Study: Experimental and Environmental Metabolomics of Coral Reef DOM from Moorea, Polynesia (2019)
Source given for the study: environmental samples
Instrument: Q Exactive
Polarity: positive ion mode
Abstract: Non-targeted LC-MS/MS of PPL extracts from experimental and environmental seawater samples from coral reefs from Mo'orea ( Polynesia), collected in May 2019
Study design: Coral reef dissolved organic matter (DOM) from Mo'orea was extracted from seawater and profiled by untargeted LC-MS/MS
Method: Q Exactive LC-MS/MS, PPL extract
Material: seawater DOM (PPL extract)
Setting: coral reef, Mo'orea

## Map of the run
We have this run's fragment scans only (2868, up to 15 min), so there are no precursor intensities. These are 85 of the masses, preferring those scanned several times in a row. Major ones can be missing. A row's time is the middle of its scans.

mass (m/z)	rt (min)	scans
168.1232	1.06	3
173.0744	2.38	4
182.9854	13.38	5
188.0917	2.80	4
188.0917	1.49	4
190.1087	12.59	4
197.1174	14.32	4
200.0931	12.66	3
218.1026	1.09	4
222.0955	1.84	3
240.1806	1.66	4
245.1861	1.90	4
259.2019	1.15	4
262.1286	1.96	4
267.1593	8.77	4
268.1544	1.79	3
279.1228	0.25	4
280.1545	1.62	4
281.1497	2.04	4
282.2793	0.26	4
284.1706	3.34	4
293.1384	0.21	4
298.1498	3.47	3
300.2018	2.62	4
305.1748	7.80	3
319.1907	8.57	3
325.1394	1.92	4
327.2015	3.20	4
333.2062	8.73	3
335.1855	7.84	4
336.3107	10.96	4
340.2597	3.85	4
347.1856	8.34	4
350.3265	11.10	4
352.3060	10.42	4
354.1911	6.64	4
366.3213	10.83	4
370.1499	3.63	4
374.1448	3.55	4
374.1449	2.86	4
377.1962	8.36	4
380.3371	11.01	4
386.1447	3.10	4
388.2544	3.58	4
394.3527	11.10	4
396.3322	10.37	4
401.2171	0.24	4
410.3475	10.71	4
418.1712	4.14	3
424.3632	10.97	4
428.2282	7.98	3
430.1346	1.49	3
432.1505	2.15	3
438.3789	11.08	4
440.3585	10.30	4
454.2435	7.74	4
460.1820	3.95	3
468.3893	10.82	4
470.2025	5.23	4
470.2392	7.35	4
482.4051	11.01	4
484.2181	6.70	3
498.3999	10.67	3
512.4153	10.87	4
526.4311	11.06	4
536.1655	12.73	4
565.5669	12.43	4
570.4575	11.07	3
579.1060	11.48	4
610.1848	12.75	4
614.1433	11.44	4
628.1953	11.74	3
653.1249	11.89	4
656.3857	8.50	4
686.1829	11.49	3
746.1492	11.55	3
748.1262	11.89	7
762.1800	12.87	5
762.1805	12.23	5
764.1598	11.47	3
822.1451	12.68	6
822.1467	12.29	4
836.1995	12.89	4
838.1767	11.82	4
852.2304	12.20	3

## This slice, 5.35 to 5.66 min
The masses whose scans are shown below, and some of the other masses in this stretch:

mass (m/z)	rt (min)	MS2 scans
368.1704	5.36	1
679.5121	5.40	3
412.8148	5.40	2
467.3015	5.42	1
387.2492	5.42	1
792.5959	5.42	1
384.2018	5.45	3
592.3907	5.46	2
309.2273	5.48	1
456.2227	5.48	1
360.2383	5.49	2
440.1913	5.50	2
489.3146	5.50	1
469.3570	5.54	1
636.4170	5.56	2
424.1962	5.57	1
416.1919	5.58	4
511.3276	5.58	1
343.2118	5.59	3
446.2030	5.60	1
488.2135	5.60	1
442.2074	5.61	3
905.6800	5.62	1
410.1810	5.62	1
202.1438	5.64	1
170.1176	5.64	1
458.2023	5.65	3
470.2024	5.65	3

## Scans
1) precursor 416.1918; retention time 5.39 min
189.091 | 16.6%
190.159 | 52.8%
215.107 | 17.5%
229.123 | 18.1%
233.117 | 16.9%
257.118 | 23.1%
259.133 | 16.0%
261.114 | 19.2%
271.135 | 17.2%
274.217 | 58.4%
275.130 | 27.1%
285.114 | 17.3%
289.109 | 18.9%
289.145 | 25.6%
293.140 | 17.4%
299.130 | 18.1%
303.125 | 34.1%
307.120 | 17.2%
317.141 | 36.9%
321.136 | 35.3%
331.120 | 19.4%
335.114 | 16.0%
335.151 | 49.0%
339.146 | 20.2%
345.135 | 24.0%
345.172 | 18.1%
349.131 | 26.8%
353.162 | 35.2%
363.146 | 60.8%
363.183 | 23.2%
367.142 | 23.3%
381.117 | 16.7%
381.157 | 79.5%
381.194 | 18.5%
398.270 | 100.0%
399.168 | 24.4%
Tentative composition C19H30NO9+. This ion alone may not settle the call.

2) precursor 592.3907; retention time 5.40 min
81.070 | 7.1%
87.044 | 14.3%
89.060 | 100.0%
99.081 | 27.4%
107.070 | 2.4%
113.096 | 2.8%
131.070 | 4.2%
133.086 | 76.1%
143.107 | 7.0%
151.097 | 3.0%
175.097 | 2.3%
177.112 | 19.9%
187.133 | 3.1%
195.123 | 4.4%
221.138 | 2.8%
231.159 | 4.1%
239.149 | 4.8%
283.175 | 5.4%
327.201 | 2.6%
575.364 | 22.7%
Assigned ions: 575.364 C26H55O13+, 177.112 C8H17O4+, 133.086 C6H13O3+, 89.060 C4H9O2+. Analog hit: dodecaethylene glycol | OCCOCCOCCOCCOCCOCCOCCOCCOCCOCCOCCOCCO | [M+NH4]+ | delta +28.0313 | +C2H4. Ion C26H58NO13+, neutral C26H54O13. Treat the relationship as a lead only.

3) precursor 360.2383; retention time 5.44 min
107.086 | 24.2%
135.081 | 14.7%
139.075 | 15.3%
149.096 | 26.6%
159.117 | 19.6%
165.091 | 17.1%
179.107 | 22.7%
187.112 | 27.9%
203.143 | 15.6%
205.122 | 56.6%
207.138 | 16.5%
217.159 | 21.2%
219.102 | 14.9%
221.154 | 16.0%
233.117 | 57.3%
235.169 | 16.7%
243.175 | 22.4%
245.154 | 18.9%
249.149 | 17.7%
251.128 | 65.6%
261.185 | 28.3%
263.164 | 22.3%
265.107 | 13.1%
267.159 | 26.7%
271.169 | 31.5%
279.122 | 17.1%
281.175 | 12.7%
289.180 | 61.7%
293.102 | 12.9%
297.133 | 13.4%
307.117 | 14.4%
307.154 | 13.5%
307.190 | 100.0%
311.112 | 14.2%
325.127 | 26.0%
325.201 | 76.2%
Fragments: 325.201 C18H29O5+, 307.190 C18H27O4+, 289.180 C18H25O3+. Likely formula C18H30O6 ([M+NH4]+, ion C18H34NO6+).

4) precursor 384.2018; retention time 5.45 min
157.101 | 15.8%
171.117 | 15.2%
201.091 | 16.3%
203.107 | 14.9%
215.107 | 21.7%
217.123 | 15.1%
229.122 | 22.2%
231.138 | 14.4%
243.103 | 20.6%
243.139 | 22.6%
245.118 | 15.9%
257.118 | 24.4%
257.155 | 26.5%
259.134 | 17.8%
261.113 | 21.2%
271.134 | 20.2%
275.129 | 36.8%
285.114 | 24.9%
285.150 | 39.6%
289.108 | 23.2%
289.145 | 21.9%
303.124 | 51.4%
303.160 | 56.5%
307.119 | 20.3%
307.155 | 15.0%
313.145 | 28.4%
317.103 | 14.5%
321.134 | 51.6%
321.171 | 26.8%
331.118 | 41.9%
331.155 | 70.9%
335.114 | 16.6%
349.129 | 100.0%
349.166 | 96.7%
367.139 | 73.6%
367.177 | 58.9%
Fragment formulas: 331.155 C19H23O5+, 321.134 C17H21O6+, 303.160 C18H23O4+, 303.124 C17H19O5+, 285.150 C18H21O3+, 275.129 C16H19O4+. Likely formula C19H26O7 ([M+NH4]+, ion C19H30NO7+).

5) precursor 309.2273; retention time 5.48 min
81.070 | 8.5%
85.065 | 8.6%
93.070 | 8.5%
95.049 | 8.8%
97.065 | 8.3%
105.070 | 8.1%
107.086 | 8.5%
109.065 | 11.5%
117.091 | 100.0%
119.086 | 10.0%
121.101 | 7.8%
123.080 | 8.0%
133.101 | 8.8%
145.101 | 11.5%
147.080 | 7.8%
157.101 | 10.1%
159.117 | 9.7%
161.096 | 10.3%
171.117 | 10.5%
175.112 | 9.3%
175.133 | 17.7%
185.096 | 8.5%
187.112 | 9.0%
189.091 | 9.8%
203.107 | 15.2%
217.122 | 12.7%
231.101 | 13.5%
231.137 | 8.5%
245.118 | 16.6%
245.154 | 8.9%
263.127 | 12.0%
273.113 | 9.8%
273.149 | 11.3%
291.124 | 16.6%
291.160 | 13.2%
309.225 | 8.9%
Assigned product ions: 175.133 C9H19O3+, 161.096 C11H13O+, 157.101 C12H13+, 145.101 C11H13+, 117.091 C6H13O2+, 109.065 C7H9O+. Likely formula C15H32O6 ([M+H]+, ion C15H33O6+).

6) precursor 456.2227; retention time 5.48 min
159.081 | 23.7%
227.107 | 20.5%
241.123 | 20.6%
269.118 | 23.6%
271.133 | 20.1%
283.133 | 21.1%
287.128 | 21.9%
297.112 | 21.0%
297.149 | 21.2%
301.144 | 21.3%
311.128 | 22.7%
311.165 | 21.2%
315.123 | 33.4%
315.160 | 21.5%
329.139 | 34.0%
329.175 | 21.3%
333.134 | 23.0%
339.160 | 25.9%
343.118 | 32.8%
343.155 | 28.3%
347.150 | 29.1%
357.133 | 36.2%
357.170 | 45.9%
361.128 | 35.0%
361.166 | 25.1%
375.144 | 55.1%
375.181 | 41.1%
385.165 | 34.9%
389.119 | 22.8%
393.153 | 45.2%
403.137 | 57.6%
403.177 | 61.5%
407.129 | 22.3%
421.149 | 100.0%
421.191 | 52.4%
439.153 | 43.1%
Peaks explained: 403.177 C22H27O7+, 375.181 C21H27O6+, 375.144 C20H23O7+, 361.128 C19H21O7+, 357.170 C21H25O5+, 357.133 C20H21O6+. Likely formula C22H30O9 ([M+NH4]+, ion C22H34NO9+).

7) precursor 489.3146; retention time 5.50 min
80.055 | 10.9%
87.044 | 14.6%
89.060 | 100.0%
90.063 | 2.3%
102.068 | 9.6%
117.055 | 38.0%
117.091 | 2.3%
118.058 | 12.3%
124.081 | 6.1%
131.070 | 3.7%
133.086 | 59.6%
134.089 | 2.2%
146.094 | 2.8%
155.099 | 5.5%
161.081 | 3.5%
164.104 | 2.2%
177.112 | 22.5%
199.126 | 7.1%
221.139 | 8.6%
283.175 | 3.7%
By mass alone: 133.086 C6H13O3+, 117.055 C5H9O3+, 89.060 C4H9O2+, 87.044 C4H7O2+. Possible markers: 133.086 (polyethylene glycol unit), 89.060 (polyethylene glycol unit). No confident formula. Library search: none.

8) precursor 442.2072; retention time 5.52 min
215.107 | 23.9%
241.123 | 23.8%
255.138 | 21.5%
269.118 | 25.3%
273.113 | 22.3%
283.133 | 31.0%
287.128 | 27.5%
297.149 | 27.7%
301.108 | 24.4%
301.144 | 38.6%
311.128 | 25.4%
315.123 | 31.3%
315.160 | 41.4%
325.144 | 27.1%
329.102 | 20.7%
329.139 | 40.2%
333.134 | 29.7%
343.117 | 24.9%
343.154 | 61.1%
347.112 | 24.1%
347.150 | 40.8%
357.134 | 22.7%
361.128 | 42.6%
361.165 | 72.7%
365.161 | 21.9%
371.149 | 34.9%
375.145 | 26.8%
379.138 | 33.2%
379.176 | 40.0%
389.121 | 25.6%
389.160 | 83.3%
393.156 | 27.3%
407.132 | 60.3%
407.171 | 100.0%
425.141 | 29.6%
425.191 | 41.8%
Fragments: 407.171 C21H27O8+, 389.160 C21H25O7+, 361.165 C20H25O6+, 343.154 C20H23O5+. Likely formula C21H28O9 ([M+NH4]+, ion C21H32NO9+).

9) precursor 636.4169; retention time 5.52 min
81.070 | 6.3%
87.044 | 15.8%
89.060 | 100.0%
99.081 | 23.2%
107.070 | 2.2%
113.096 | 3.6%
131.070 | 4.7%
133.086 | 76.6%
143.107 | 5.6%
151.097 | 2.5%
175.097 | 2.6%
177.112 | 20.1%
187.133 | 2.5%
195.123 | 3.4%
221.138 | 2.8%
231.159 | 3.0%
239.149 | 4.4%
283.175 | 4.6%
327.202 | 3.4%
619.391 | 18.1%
Assigned product ions: 619.391 C28H59O14+, 177.112 C8H17O4+, 133.086 C6H13O3+, 99.081 C6H11O+, 89.060 C4H9O2+, 87.044 C4H7O2+. Likely formula C28H58O14 ([M+NH4]+, ion C28H62NO14+).

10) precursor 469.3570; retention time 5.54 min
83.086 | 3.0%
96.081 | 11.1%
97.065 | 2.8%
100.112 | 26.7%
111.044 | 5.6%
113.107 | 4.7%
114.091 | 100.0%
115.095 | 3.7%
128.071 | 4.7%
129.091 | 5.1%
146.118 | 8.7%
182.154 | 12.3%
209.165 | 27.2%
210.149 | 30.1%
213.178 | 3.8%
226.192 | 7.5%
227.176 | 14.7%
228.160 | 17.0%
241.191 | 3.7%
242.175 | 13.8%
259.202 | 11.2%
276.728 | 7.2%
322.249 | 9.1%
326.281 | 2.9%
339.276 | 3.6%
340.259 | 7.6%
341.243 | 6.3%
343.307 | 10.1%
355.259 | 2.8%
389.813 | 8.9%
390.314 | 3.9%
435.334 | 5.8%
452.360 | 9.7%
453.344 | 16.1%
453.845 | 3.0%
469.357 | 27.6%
By mass alone: 146.118 C7H16NO2+, 114.091 C6H12NO+, 111.044 C6H7O2+, 100.112 C6H14N+, 96.081 C6H10N+. No confident formula. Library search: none.

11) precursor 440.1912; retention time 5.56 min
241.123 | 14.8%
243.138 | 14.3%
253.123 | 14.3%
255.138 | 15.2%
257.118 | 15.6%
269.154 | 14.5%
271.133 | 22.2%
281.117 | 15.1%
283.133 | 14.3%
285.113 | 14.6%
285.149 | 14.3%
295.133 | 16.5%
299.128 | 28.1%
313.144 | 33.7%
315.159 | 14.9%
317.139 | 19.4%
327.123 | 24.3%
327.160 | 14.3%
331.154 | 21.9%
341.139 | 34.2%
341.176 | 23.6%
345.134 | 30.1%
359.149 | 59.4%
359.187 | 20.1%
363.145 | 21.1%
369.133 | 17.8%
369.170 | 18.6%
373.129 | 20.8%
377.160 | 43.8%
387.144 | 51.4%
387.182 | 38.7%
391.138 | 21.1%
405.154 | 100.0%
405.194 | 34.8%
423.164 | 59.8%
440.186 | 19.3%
Assigned ions: 423.164 C21H27O9+, 405.154 C21H25O8+, 359.149 C20H23O6+. Likely formula C21H26O9 ([M+NH4]+, ion C21H30NO9+).

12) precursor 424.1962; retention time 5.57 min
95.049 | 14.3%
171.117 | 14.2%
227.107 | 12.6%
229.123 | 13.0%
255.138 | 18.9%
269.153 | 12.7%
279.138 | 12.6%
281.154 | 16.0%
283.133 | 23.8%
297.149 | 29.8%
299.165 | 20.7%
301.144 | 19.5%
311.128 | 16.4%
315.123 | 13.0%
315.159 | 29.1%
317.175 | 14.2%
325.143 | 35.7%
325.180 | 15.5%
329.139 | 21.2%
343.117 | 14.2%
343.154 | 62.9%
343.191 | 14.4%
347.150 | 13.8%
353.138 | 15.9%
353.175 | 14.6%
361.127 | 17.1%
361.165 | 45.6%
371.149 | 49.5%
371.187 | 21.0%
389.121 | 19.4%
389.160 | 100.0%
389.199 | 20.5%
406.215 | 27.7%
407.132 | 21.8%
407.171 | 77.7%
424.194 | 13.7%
Assigned ions: 407.171 C21H27O8+, 389.160 C21H25O7+, 371.149 C21H23O6+, 361.165 C20H25O6+, 343.154 C20H23O5+, 325.143 C20H21O4+. Likely formula C21H26O8 ([M+NH4]+, ion C21H30NO8+).

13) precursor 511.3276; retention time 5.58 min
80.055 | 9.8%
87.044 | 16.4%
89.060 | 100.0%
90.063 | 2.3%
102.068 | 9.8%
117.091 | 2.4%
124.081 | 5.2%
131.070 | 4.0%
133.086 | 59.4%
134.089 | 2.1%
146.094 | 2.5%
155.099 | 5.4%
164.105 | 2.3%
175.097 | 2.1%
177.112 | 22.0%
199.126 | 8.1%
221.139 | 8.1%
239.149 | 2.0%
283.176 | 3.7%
By mass alone: 133.086 C6H13O3+, 89.060 C4H9O2+, 87.044 C4H7O2+. Possible markers: 133.086 (polyethylene glycol unit), 89.060 (polyethylene glycol unit). Candidate ion formulas, none certain: C28H47O8+, score 0.32. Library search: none.

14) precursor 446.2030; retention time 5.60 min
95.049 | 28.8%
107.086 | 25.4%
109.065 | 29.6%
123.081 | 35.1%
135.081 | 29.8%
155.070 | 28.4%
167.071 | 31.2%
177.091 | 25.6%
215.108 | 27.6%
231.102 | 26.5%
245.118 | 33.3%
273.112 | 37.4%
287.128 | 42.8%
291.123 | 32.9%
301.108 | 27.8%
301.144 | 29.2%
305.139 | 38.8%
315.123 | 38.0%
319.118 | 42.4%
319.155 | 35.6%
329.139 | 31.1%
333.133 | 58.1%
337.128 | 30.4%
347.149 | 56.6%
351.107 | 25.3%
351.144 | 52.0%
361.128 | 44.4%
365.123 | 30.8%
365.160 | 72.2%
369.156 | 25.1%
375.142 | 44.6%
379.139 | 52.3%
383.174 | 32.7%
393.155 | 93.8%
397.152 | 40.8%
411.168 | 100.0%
Fragments: 393.155 C20H25O8+, 365.160 C19H25O7+, 347.149 C19H23O6+, 333.133 C18H21O6+. Likely formula C20H28O10 ([M+NH4]+, ion C20H32NO10+).

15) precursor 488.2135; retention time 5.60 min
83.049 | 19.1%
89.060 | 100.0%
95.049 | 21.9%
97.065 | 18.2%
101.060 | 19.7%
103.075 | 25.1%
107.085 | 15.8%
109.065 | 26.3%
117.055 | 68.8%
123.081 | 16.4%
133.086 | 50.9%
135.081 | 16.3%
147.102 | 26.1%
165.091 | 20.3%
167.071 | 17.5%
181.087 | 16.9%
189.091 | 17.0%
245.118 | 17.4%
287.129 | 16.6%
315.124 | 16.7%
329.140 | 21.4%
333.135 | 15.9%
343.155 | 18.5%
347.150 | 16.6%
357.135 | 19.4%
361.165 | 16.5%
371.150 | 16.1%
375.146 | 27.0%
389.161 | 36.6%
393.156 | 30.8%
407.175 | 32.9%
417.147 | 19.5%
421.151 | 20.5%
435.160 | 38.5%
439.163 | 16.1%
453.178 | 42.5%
Precursor loses H2O + NH3 to 453.178. Assigned ions: 117.055 C5H9O3+, 89.060 C4H9O2+. Likely formula C22H30O11 ([M+NH4]+, ion C22H34NO11+).

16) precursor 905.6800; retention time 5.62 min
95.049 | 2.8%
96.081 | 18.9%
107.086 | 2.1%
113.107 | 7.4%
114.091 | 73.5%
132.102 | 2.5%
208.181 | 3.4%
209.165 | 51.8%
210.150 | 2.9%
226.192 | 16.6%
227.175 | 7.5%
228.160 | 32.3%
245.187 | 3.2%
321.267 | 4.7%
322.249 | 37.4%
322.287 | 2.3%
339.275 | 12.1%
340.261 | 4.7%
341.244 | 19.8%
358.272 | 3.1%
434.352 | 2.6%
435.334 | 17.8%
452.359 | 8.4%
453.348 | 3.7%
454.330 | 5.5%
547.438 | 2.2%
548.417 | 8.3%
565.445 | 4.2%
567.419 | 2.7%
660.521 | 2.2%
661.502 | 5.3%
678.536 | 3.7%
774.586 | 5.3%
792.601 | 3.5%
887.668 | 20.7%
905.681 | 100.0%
Precursor loses H2O to 887.668. Tentative composition C48H89N8O8+. This ion alone may not settle the call.

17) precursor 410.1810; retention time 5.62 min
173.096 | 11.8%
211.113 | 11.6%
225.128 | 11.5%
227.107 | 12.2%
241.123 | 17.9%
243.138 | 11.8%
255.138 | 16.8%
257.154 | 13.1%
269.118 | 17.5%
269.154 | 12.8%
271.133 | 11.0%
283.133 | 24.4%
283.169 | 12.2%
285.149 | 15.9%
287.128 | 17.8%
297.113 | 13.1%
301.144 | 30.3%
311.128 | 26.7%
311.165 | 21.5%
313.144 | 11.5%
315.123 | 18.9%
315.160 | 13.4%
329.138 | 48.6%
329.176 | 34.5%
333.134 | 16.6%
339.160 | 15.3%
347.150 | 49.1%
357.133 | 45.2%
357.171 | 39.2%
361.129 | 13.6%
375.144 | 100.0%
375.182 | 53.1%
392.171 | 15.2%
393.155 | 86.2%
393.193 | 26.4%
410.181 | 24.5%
Fragments: 393.155 C20H25O8+, 375.144 C20H23O7+. Likely formula C20H24O8 ([M+NH4]+, ion C20H28NO8+).

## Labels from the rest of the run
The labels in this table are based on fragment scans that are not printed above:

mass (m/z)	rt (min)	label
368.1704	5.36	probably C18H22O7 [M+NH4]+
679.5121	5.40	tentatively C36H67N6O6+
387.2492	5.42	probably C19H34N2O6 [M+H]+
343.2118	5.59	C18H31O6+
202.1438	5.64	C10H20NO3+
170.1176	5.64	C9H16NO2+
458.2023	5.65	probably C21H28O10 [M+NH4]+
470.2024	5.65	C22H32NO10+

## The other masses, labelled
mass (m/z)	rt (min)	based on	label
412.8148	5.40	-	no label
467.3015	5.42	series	probably a PEG-type polymer or detergent, in a series with steps of C2H4O
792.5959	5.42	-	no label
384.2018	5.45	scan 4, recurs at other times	probably C19H26O7 [M+NH4]+ (perhaps background, or a peak's tail)
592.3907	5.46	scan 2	probably C26H54O13 [M+NH4]+, in a PEG-type series, so probably a contaminant
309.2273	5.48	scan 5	probably C15H32O6 [M+H]+
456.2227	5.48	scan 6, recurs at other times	probably C22H30O9 [M+NH4]+ (perhaps background, or a peak's tail)
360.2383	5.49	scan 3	probably C18H30O6 [M+NH4]+
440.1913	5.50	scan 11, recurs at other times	probably C21H26O9 [M+NH4]+ (perhaps background, or a peak's tail)
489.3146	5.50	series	probably a PEG-type polymer or detergent, in a series with steps of C2H4O
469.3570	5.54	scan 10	no label
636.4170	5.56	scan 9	probably C28H58O14 [M+NH4]+, in a PEG-type series, so probably a contaminant
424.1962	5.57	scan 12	probably C21H26O8 [M+NH4]+
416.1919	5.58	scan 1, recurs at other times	tentatively C19H30NO9+ (perhaps background, or a peak's tail)
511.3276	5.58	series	probably a PEG-type polymer or detergent, in a series with steps of C2H4O
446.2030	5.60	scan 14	probably C20H28O10 [M+NH4]+
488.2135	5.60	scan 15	probably C22H30O11 [M+NH4]+
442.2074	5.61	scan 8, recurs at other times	probably C21H28O9 [M+NH4]+ (perhaps background, or a peak's tail)
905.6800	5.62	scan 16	tentatively C48H89N8O8+
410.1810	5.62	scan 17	probably C20H24O8 [M+NH4]+